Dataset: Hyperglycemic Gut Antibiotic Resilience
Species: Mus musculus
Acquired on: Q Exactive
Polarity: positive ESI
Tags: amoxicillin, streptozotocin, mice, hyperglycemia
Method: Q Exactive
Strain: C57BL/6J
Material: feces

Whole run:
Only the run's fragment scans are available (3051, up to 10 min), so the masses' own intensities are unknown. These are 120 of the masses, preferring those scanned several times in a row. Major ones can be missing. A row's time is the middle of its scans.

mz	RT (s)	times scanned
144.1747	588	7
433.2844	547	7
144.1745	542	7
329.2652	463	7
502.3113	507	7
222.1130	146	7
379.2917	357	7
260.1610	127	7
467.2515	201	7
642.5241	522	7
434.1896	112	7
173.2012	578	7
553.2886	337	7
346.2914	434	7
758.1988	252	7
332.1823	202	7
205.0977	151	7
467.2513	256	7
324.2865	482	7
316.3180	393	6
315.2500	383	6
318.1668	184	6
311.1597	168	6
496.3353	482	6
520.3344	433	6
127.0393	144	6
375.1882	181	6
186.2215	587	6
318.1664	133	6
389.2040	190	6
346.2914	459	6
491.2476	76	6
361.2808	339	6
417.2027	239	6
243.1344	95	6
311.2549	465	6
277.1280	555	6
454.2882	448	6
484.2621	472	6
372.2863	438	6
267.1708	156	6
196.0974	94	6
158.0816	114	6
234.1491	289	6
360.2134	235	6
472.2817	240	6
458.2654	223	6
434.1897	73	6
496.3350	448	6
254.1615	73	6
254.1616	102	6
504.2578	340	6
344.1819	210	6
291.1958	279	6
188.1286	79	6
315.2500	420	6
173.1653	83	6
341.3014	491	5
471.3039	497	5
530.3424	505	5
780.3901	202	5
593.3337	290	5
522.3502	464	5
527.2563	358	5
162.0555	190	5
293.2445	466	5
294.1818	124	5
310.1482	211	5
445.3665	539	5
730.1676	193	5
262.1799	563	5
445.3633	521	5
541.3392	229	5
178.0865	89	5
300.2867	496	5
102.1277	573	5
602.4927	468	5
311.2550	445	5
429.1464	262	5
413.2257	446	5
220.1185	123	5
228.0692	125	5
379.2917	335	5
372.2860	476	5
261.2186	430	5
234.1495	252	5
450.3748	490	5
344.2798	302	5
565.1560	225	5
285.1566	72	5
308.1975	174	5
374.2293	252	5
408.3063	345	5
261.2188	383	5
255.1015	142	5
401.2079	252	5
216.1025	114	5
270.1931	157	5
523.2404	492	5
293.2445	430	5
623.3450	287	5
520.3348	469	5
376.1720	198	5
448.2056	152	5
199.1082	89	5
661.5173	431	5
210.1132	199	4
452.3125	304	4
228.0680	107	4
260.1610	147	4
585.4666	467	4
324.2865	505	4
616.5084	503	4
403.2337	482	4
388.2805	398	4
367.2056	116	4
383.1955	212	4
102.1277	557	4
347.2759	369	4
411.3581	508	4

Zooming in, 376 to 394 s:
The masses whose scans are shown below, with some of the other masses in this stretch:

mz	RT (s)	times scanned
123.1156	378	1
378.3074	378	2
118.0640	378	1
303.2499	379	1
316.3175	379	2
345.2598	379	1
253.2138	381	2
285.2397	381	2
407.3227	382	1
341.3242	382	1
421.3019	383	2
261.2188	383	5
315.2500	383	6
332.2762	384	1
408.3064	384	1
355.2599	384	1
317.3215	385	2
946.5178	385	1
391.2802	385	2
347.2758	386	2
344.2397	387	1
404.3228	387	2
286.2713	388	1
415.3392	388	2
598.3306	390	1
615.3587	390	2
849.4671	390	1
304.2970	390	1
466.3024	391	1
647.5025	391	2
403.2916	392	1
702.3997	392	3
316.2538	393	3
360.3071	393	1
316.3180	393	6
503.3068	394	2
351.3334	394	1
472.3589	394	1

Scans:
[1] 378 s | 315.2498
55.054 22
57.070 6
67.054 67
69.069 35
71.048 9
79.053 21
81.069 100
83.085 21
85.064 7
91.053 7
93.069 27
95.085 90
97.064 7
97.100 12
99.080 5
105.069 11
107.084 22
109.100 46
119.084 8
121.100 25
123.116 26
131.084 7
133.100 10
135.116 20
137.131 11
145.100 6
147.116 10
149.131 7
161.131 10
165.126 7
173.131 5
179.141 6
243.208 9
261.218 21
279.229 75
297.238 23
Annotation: Best ion formula, uncertain: C18H35O4+. This ion alone may not settle the call.
Peak assignments:
- m/z 279.229 C18H31O2+ loss of 2 H2O
- m/z 261.218 C18H29O+ loss of 3 H2O
- m/z 173.131 C13H17+
- m/z 165.126 C11H17O+
- m/z 161.131 C12H17+
- m/z 149.131 C11H17+
- m/z 147.116 C11H15+
- m/z 145.100 C11H13+
- m/z 137.131 C10H17+
- m/z 135.116 C10H15+
- m/z 133.100 C10H13+
- m/z 131.084 C10H11+
- m/z 123.116 C9H15+
- m/z 121.100 C9H13+
- m/z 119.084 C9H11+
- m/z 109.100 C8H13+
- m/z 107.084 C8H11+
- m/z 105.069 C8H9+
- m/z 99.080 C6H11O+
- m/z 97.100 C7H13+
- m/z 97.064 C6H9O+
- m/z 95.085 C7H11+
- m/z 93.069 C7H9+
- m/z 91.053 C7H7+
- m/z 85.064 C5H9O+
- m/z 83.085 C6H11+
- m/z 81.069 C6H9+
- m/z 79.053 C6H7+
- m/z 71.048 C4H7O+
- m/z 69.069 C5H9+
- m/z 67.054 C5H7+
- m/z 57.070 C4H9+
- m/z 55.054 C4H7+

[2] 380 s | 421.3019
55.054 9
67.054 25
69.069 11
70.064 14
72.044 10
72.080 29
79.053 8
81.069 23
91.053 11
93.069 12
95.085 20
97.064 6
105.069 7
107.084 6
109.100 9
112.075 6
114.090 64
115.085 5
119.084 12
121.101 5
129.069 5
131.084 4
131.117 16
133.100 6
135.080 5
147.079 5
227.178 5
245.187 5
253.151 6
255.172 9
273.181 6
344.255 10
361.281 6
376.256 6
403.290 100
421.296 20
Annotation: C24H41N2O4+; most likely C24H40N2O4 as [M+H]+. No structure assigned.
Peak assignments:
- m/z 361.281 C22H37N2O2+ loss of C2H4O2
- m/z 344.255 C22H34NO2+ loss of C2H7NO2
- m/z 273.181 C13H25N2O4+
- m/z 255.172 C13H23N2O3+
- m/z 245.187 C12H25N2O3+
- m/z 147.079 C10H11O+
- m/z 135.080 C9H11O+
- m/z 133.100 C10H13+
- m/z 131.117 C6H15N2O+
- m/z 131.084 C10H11+
- m/z 129.069 C10H9+
- m/z 121.101 C9H13+
- m/z 119.084 C9H11+
- m/z 115.085 C5H11N2O+
- m/z 114.090 C6H12NO+
- m/z 112.075 C6H10NO+
- m/z 109.100 C8H13+
- m/z 107.084 C8H11+
- m/z 105.069 C8H9+
- m/z 97.064 C6H9O+
- m/z 95.085 C7H11+
- m/z 93.069 C7H9+
- m/z 91.053 C7H7+
- m/z 81.069 C6H9+
- m/z 79.053 C6H7+
- m/z 72.080 C4H10N+
- m/z 72.044 C3H6NO+
- m/z 70.064 C4H8N+
- m/z 69.069 C5H9+
- m/z 67.054 C5H7+
- m/z 55.054 C4H7+

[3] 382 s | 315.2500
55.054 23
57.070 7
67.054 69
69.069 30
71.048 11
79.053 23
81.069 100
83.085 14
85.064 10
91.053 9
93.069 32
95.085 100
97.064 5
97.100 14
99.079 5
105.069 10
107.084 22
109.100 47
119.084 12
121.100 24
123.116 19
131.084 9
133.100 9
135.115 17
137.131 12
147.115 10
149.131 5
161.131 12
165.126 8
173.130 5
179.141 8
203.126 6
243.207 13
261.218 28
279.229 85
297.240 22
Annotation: Best ion formula, uncertain: C18H35O4+. This scan alone may not settle the call.
Peak assignments:
- m/z 297.240 C18H33O3+ loss of H2O
- m/z 279.229 C18H31O2+ loss of 2 H2O
- m/z 261.218 C18H29O+ loss of 3 H2O
- m/z 203.126 C10H19O4+
- m/z 165.126 C11H17O+
- m/z 161.131 C12H17+
- m/z 149.131 C11H17+
- m/z 147.115 C11H15+
- m/z 137.131 C10H17+
- m/z 135.115 C10H15+
- m/z 133.100 C10H13+
- m/z 131.084 C10H11+
- m/z 123.116 C9H15+
- m/z 121.100 C9H13+
- m/z 119.084 C9H11+
- m/z 109.100 C8H13+
- m/z 107.084 C8H11+
- m/z 105.069 C8H9+
- m/z 99.079 C6H11O+
- m/z 97.100 C7H13+
- m/z 97.064 C6H9O+
- m/z 95.085 C7H11+
- m/z 93.069 C7H9+
- m/z 91.053 C7H7+
- m/z 85.064 C5H9O+
- m/z 83.085 C6H11+
- m/z 81.069 C6H9+
- m/z 79.053 C6H7+
- m/z 71.048 C4H7O+
- m/z 69.069 C5H9+
- m/z 67.054 C5H7+
- m/z 57.070 C4H9+
- m/z 55.054 C4H7+

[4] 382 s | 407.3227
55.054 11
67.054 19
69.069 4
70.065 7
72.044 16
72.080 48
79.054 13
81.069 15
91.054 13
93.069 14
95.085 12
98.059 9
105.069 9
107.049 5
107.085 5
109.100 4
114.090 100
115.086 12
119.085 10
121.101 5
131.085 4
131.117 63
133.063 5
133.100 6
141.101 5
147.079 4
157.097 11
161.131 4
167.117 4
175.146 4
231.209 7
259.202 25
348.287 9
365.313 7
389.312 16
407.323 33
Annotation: Best ion formula, uncertain: C24H43N2O3+. This scan alone may not settle the call.
Peak assignments:
- m/z 407.323 precursor
- m/z 389.312 C24H41N2O2+ loss of H2O
- m/z 365.313 C22H41N2O2+ loss of C2H2O
- m/z 348.287 C22H38NO2+ loss of C2H5NO
- m/z 259.202 C13H27N2O3+
- m/z 167.117 C9H15N2O+
- m/z 161.131 C12H17+
- m/z 157.097 C7H13N2O2+
- m/z 141.101 C7H13N2O+
- m/z 133.100 C10H13+
- m/z 133.063 C9H9O+
- m/z 131.117 C6H15N2O+
- m/z 121.101 C9H13+
- m/z 119.085 C9H11+
- m/z 115.086 C5H11N2O+
- m/z 114.090 C6H12NO+
- m/z 109.100 C8H13+
- m/z 107.085 C8H11+
- m/z 107.049 C7H7O+
- m/z 105.069 C8H9+
- m/z 98.059 C5H8NO+
- m/z 95.085 C7H11+
- m/z 93.069 C7H9+
- m/z 91.054 C7H7+
- m/z 81.069 C6H9+
- m/z 79.054 C6H7+
- m/z 72.080 C4H10N+
- m/z 72.044 C3H6NO+
- m/z 70.065 C4H8N+
- m/z 67.054 C5H7+
- m/z 55.054 C4H7+

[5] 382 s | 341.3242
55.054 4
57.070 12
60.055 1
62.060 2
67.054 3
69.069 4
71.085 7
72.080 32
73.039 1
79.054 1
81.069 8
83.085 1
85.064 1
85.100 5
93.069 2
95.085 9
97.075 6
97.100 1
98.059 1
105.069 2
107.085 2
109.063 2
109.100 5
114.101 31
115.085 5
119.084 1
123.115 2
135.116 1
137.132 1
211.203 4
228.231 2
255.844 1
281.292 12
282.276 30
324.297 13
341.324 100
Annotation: C19H41N4O+; most likely C19H40N4O as [M+H]+. No structure assigned. Class: Carboximidic acids and derivatives.
Peak assignments:
- m/z 341.324 precursor
- m/z 324.297 C19H38N3O+ loss of NH3
- m/z 282.276 C18H36NO+ loss of CH5N3
- m/z 228.231 C14H30NO+
- m/z 123.115 C9H15+
- m/z 119.084 C9H11+
- m/z 115.085 C5H11N2O+
- m/z 114.101 C5H12N3+
- m/z 109.100 C8H13+
- m/z 107.085 C8H11+
- m/z 105.069 C8H9+
- m/z 98.059 C5H8NO+
- m/z 97.100 C7H13+
- m/z 97.075 C5H9N2+
- m/z 95.085 C7H11+
- m/z 93.069 C7H9+
- m/z 85.100 C6H13+
- m/z 83.085 C6H11+
- m/z 81.069 C6H9+
- m/z 79.054 C6H7+
- m/z 72.080 C4H10N+
- m/z 71.085 C5H11+
- m/z 69.069 C5H9+
- m/z 67.054 C5H7+
- m/z 62.060 C2H8NO+
- m/z 57.070 C4H9+
- m/z 55.054 C4H7+
Structure candidates for C19H40N4O [M+H]+, most likely first:
- 21% N-[4-(diaminomethylideneamino)butyl]tetradecanamide, CCCCCCCCCCCCCC(=O)NCCCCN=C(N)N
- 79% not listed

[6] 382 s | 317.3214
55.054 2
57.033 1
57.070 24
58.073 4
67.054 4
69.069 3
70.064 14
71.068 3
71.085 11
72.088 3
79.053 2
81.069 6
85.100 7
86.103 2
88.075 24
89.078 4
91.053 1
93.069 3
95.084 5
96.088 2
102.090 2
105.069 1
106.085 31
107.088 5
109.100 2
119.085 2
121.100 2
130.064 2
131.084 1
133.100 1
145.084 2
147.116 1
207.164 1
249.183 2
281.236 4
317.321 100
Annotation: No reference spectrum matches. Formula: undetermined. By mass alone: 106.085 C4H12NO2+, 88.075 C4H10NO+, 85.100 C6H13+, 71.085 C5H11+, 70.064 C4H8N+, 69.069 C5H9+, 57.070 C4H9+, 55.054 C4H7+.

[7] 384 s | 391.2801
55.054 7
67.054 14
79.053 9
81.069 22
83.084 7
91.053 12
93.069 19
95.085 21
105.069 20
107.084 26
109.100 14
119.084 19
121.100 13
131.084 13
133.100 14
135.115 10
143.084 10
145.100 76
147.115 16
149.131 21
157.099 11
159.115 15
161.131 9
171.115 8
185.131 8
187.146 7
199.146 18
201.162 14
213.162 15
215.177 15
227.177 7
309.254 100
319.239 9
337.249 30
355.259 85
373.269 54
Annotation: C24H39O4+; most likely C24H38O4 as [M+H]+. No structure assigned. Class: Steroids and steroid derivatives.
Peak assignments:
- m/z 373.269 C24H37O3+ loss of H2O
- m/z 355.259 C24H35O2+ loss of 2 H2O
- m/z 337.249 C24H33O+ loss of 3 H2O
- m/z 319.239 C24H31+
- m/z 309.254 C23H33+
- m/z 215.177 C16H23+
- m/z 213.162 C16H21+
- m/z 201.162 C15H21+
- m/z 199.146 C15H19+
- m/z 187.146 C14H19+
- m/z 185.131 C14H17+
- m/z 171.115 C13H15+
- m/z 161.131 C12H17+
- m/z 159.115 C12H15+
- m/z 157.099 C12H13+
- m/z 149.131 C11H17+
- m/z 147.115 C11H15+
- m/z 145.100 C11H13+
- m/z 143.084 C11H11+
- m/z 135.115 C10H15+
- m/z 133.100 C10H13+
- m/z 131.084 C10H11+
- m/z 121.100 C9H13+
- m/z 119.084 C9H11+
- m/z 109.100 C8H13+
- m/z 107.084 C8H11+
- m/z 105.069 C8H9+
- m/z 95.085 C7H11+
- m/z 93.069 C7H9+
- m/z 91.053 C7H7+
- m/z 83.084 C6H11+
- m/z 81.069 C6H9+
- m/z 79.053 C6H7+
- m/z 67.054 C5H7+
- m/z 55.054 C4H7+

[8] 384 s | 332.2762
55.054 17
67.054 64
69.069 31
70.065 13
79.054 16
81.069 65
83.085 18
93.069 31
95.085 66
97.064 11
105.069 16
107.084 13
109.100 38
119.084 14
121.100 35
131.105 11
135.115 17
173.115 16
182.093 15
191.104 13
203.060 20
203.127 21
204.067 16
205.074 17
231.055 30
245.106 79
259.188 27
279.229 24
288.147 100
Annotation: C18H38NO4+; most likely C18H34O4 as [M+NH4]+. No structure assigned. This scan alone may not settle the call.
Peak assignments:
- m/z 279.229 C18H31O2+ loss of 2 H2O + NH3
- m/z 259.188 C14H27O4+ loss of C4H11N
- m/z 203.127 C10H19O4+
- m/z 173.115 C9H17O3+
- m/z 135.115 C10H15+
- m/z 131.105 C7H15O2+
- m/z 121.100 C9H13+
- m/z 119.084 C9H11+
- m/z 109.100 C8H13+
- m/z 107.084 C8H11+
- m/z 105.069 C8H9+
- m/z 97.064 C6H9O+
- m/z 95.085 C7H11+
- m/z 93.069 C7H9+
- m/z 83.085 C6H11+
- m/z 81.069 C6H9+
- m/z 79.054 C6H7+
- m/z 69.069 C5H9+
- m/z 67.054 C5H7+
- m/z 55.054 C4H7+

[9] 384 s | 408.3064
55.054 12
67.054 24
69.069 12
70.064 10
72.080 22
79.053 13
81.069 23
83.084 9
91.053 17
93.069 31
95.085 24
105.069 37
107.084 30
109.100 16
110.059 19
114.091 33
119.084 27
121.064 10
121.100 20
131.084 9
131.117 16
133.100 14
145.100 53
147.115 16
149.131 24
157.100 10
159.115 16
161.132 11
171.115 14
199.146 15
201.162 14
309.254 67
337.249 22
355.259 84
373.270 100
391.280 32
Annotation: Comes out with scan 7, and together they fit one molecule, C24H38O4, as [M+H]+ there and [M+NH4]+ here. The ion is then C24H42NO4+.
Peak assignments:
- m/z 391.280 C24H39O4+ loss of NH3
- m/z 373.270 C24H37O3+ loss of H2O + NH3
- m/z 337.249 C24H33O+
- m/z 309.254 C23H33+
- m/z 201.162 C15H21+
- m/z 199.146 C15H19+
- m/z 171.115 C13H15+
- m/z 161.132 C12H17+
- m/z 159.115 C12H15+
- m/z 157.100 C12H13+
- m/z 149.131 C11H17+
- m/z 147.115 C11H15+
- m/z 145.100 C11H13+
- m/z 133.100 C10H13+
- m/z 131.084 C10H11+
- m/z 121.100 C9H13+
- m/z 121.064 C8H9O+
- m/z 119.084 C9H11+
- m/z 109.100 C8H13+
- m/z 107.084 C8H11+
- m/z 105.069 C8H9+
- m/z 95.085 C7H11+
- m/z 93.069 C7H9+
- m/z 91.053 C7H7+
- m/z 83.084 C6H11+
- m/z 81.069 C6H9+
- m/z 79.053 C6H7+
- m/z 69.069 C5H9+
- m/z 67.054 C5H7+
- m/z 55.054 C4H7+

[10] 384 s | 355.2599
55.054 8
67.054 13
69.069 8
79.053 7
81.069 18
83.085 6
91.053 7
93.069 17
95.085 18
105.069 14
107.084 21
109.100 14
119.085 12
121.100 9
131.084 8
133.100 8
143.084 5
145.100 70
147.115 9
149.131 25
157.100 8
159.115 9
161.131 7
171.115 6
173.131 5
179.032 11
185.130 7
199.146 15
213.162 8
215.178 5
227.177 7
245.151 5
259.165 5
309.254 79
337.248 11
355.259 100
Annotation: Comes out with scan 7, and together they fit one molecule, C24H38O4, as [M+H]+ there and [M+H-2H2O]+ here. So this ion is probably C24H35O2+.
Peak assignments:
- m/z 355.259 precursor
- m/z 309.254 C23H33+ loss of CH2O2
- m/z 245.151 C16H21O2+
- m/z 227.177 C17H23+
- m/z 215.178 C16H23+
- m/z 213.162 C16H21+
- m/z 199.146 C15H19+
- m/z 173.131 C13H17+
- m/z 171.115 C13H15+
- m/z 161.131 C12H17+
- m/z 159.115 C12H15+
- m/z 157.100 C12H13+
- m/z 149.131 C11H17+
- m/z 147.115 C11H15+
- m/z 145.100 C11H13+
- m/z 143.084 C11H11+
- m/z 133.100 C10H13+
- m/z 131.084 C10H11+
- m/z 121.100 C9H13+
- m/z 119.085 C9H11+
- m/z 109.100 C8H13+
- m/z 107.084 C8H11+
- m/z 105.069 C8H9+
- m/z 95.085 C7H11+
- m/z 93.069 C7H9+
- m/z 91.053 C7H7+
- m/z 83.085 C6H11+
- m/z 81.069 C6H9+
- m/z 79.053 C6H7+
- m/z 69.069 C5H9+
- m/z 67.054 C5H7+
- m/z 55.054 C4H7+

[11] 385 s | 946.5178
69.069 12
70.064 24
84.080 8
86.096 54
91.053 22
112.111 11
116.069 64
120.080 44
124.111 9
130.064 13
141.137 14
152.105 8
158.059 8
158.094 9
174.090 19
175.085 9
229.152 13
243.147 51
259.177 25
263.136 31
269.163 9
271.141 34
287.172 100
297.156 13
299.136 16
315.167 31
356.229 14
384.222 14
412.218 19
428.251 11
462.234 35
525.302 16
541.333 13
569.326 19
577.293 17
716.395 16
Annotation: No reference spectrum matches. Formula: undetermined. By mass alone: 141.137 C8H17N2+, 116.069 C5H10NO2+, 112.111 C7H14N+, 86.096 C5H12N+, 84.080 C5H10N+, 70.064 C4H8N+, 69.069 C5H9+.

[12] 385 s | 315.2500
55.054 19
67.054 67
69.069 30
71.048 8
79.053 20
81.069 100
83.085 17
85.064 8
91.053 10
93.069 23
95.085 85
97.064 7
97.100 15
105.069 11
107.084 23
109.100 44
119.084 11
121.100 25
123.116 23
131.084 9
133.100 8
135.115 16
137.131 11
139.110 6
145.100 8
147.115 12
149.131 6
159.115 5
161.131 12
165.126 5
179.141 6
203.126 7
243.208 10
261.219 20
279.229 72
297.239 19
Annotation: Comes out with scan 8, and together they fit one molecule, C18H34O4, as [M+NH4]+ there and [M+H]+ here. That would make the ion C18H35O4+.
Peak assignments:
- m/z 279.229 C18H31O2+ loss of 2 H2O
- m/z 261.219 C18H29O+ loss of 3 H2O
- m/z 243.208 C18H27+
- m/z 203.126 C10H19O4+
- m/z 165.126 C11H17O+
- m/z 161.131 C12H17+
- m/z 159.115 C12H15+
- m/z 149.131 C11H17+
- m/z 147.115 C11H15+
- m/z 145.100 C11H13+
- m/z 139.110 C9H15O+
- m/z 137.131 C10H17+
- m/z 135.115 C10H15+
- m/z 133.100 C10H13+
- m/z 131.084 C10H11+
- m/z 123.116 C9H15+
- m/z 121.100 C9H13+
- m/z 119.084 C9H11+
- m/z 109.100 C8H13+
- m/z 107.084 C8H11+
- m/z 105.069 C8H9+
- m/z 97.100 C7H13+
- m/z 97.064 C6H9O+
- m/z 95.085 C7H11+
- m/z 93.069 C7H9+
- m/z 91.053 C7H7+
- m/z 85.064 C5H9O+
- m/z 83.085 C6H11+
- m/z 81.069 C6H9+
- m/z 79.053 C6H7+
- m/z 71.048 C4H7O+
- m/z 69.069 C5H9+
- m/z 67.054 C5H7+
- m/z 55.054 C4H7+

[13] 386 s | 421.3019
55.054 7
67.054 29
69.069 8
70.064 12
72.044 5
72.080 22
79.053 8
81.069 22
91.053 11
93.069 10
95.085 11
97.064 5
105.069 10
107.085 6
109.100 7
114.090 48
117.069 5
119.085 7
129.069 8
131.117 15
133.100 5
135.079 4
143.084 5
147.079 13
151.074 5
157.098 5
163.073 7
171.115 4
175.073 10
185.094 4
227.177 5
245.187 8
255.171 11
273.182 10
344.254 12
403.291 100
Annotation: C24H41N2O4+; most likely C24H40N2O4 as [M+H]+. No structure assigned.
Peak assignments:
- m/z 403.291 C24H39N2O3+ loss of H2O
- m/z 255.171 C13H23N2O3+
- m/z 227.177 C12H23N2O2+
- m/z 185.094 C13H13O+
- m/z 175.073 C11H11O2+
- m/z 171.115 C8H15N2O2+
- m/z 163.073 C10H11O2+
- m/z 157.098 C7H13N2O2+
- m/z 151.074 C9H11O2+
- m/z 147.079 C10H11O+
- m/z 143.084 C11H11+
- m/z 135.079 C9H11O+
- m/z 133.100 C10H13+
- m/z 131.117 C6H15N2O+
- m/z 129.069 C10H9+
- m/z 119.085 C9H11+
- m/z 117.069 C9H9+
- m/z 114.090 C6H12NO+
- m/z 109.100 C8H13+
- m/z 107.085 C8H11+
- m/z 105.069 C8H9+
- m/z 97.064 C6H9O+
- m/z 95.085 C7H11+
- m/z 93.069 C7H9+
- m/z 91.053 C7H7+
- m/z 81.069 C6H9+
- m/z 79.053 C6H7+
- m/z 72.080 C4H10N+
- m/z 72.044 C3H6NO+
- m/z 70.064 C4H8N+
- m/z 69.069 C5H9+
- m/z 67.054 C5H7+
- m/z 55.054 C4H7+

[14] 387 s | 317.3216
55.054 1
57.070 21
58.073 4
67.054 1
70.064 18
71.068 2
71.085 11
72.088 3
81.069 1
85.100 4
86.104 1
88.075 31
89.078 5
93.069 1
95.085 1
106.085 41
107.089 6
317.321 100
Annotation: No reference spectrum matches. Formula: undetermined. By mass alone: 106.085 C4H12NO2+, 88.075 C4H10NO+, 85.100 C6H13+, 71.085 C5H11+, 70.064 C4H8N+, 57.070 C4H9+.

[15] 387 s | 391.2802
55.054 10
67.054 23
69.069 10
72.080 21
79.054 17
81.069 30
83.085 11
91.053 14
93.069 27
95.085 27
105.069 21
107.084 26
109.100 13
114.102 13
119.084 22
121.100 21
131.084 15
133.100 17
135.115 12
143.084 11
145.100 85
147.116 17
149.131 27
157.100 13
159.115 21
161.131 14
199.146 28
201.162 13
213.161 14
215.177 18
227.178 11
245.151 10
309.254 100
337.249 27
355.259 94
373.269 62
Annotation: C24H39O4+; most likely C24H38O4 as [M+H]+. No structure assigned. Class: Steroids and steroid derivatives.
Peak assignments:
- m/z 373.269 C24H37O3+ loss of H2O
- m/z 355.259 C24H35O2+ loss of 2 H2O
- m/z 337.249 C24H33O+ loss of 3 H2O
- m/z 309.254 C23H33+
- m/z 245.151 C16H21O2+
- m/z 227.178 C17H23+
- m/z 215.177 C16H23+
- m/z 201.162 C15H21+
- m/z 199.146 C15H19+
- m/z 161.131 C12H17+
- m/z 159.115 C12H15+
- m/z 157.100 C12H13+
- m/z 149.131 C11H17+
- m/z 147.116 C11H15+
- m/z 145.100 C11H13+
- m/z 143.084 C11H11+
- m/z 135.115 C10H15+
- m/z 133.100 C10H13+
- m/z 131.084 C10H11+
- m/z 121.100 C9H13+
- m/z 119.084 C9H11+
- m/z 109.100 C8H13+
- m/z 107.084 C8H11+
- m/z 105.069 C8H9+
- m/z 95.085 C7H11+
- m/z 93.069 C7H9+
- m/z 91.053 C7H7+
- m/z 83.085 C6H11+
- m/z 81.069 C6H9+
- m/z 79.054 C6H7+
- m/z 69.069 C5H9+
- m/z 67.054 C5H7+
- m/z 55.054 C4H7+

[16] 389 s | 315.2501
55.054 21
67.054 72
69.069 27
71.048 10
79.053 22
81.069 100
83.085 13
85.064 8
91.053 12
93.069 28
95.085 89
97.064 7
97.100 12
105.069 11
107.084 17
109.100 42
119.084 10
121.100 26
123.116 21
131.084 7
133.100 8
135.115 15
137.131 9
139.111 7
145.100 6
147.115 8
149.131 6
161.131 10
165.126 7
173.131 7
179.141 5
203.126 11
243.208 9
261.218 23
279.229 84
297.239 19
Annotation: Comes out with scan 8, and the two masses fit one molecule, C18H34O4, as [M+NH4]+ there and [M+H]+ here. The ion is then C18H35O4+.
Peak assignments:
- m/z 297.239 C18H33O3+ loss of H2O
- m/z 279.229 C18H31O2+ loss of 2 H2O
- m/z 261.218 C18H29O+ loss of 3 H2O
- m/z 243.208 C18H27+
- m/z 203.126 C10H19O4+
- m/z 173.131 C13H17+
- m/z 165.126 C11H17O+
- m/z 161.131 C12H17+
- m/z 149.131 C11H17+
- m/z 147.115 C11H15+
- m/z 145.100 C11H13+
- m/z 139.111 C9H15O+
- m/z 137.131 C10H17+
- m/z 135.115 C10H15+
- m/z 133.100 C10H13+
- m/z 131.084 C10H11+
- m/z 123.116 C9H15+
- m/z 121.100 C9H13+
- m/z 119.084 C9H11+
- m/z 109.100 C8H13+
- m/z 107.084 C8H11+
- m/z 105.069 C8H9+
- m/z 97.100 C7H13+
- m/z 97.064 C6H9O+
- m/z 95.085 C7H11+
- m/z 93.069 C7H9+
- m/z 91.053 C7H7+
- m/z 85.064 C5H9O+
- m/z 83.085 C6H11+
- m/z 81.069 C6H9+
- m/z 79.053 C6H7+
- m/z 71.048 C4H7O+
- m/z 69.069 C5H9+
- m/z 67.054 C5H7+
- m/z 55.054 C4H7+

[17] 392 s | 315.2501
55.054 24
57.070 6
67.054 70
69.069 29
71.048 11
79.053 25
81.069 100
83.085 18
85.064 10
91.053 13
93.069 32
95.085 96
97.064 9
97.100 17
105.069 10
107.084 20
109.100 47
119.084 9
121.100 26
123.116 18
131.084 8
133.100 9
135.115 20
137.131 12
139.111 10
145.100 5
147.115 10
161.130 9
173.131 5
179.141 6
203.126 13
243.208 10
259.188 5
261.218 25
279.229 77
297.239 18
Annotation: Elutes with scan 8, and the two masses fit one molecule, C18H34O4, as [M+NH4]+ there and [M+H]+ here. The ion is then C18H35O4+.
Peak assignments:
- m/z 297.239 C18H33O3+ loss of H2O
- m/z 279.229 C18H31O2+ loss of 2 H2O
- m/z 259.188 C14H27O4+ loss of C4H8
- m/z 203.126 C10H19O4+
- m/z 173.131 C13H17+
- m/z 147.115 C11H15+
- m/z 145.100 C11H13+
- m/z 139.111 C9H15O+
- m/z 137.131 C10H17+
- m/z 135.115 C10H15+
- m/z 133.100 C10H13+
- m/z 131.084 C10H11+
- m/z 123.116 C9H15+
- m/z 121.100 C9H13+
- m/z 119.084 C9H11+
- m/z 109.100 C8H13+
- m/z 107.084 C8H11+
- m/z 105.069 C8H9+
- m/z 97.100 C7H13+
- m/z 97.064 C6H9O+
- m/z 95.085 C7H11+
- m/z 93.069 C7H9+
- m/z 91.053 C7H7+
- m/z 85.064 C5H9O+
- m/z 83.085 C6H11+
- m/z 81.069 C6H9+
- m/z 79.053 C6H7+
- m/z 71.048 C4H7O+
- m/z 69.069 C5H9+
- m/z 67.054 C5H7+
- m/z 57.070 C4H9+
- m/z 55.054 C4H7+

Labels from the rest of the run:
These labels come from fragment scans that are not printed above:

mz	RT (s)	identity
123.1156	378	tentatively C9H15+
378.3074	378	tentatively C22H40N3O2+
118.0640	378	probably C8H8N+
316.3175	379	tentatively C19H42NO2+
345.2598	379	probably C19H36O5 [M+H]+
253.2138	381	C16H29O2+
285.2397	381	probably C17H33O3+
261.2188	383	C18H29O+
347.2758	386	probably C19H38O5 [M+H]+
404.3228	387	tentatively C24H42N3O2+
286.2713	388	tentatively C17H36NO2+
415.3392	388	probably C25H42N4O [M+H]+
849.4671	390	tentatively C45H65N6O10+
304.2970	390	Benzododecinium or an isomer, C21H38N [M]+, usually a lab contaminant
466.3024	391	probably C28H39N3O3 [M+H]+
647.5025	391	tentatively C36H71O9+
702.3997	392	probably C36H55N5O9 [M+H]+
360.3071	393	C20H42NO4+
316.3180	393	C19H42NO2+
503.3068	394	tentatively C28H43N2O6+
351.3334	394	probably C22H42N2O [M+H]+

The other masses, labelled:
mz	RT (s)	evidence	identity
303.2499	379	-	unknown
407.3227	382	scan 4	tentatively C24H43N2O3+
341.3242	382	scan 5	probably C19H40N4O [M+H]+
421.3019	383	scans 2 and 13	probably C24H40N2O4 [M+H]+
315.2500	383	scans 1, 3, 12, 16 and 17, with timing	probably [M+H]+ of the molecule that gives 332.2762 (C18H34O4)
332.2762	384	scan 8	probably C18H34O4 [M+NH4]+
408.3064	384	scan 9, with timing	probably [M+NH4]+ of the molecule that gives 391.2802 (C24H38O4)
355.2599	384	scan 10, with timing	probably [M+H-2H2O]+ of the molecule that gives 391.2802 (C24H38O4)
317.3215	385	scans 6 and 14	unknown
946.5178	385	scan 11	unknown
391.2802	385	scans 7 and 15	probably C24H38O4 [M+H]+
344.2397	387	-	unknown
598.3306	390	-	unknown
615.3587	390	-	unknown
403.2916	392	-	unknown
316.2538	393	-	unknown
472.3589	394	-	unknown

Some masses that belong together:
- At 384 s, 2 masses probably come from one molecule, C18H34O4: 332.2762 [M+NH4]+ and 315.2500 [M+H]+.
- At 385 s, 3 masses probably come from one molecule, C24H38O4: 391.2802 [M+H]+, 408.3064 [M+NH4]+ and 355.2599 [M+H-2H2O]+.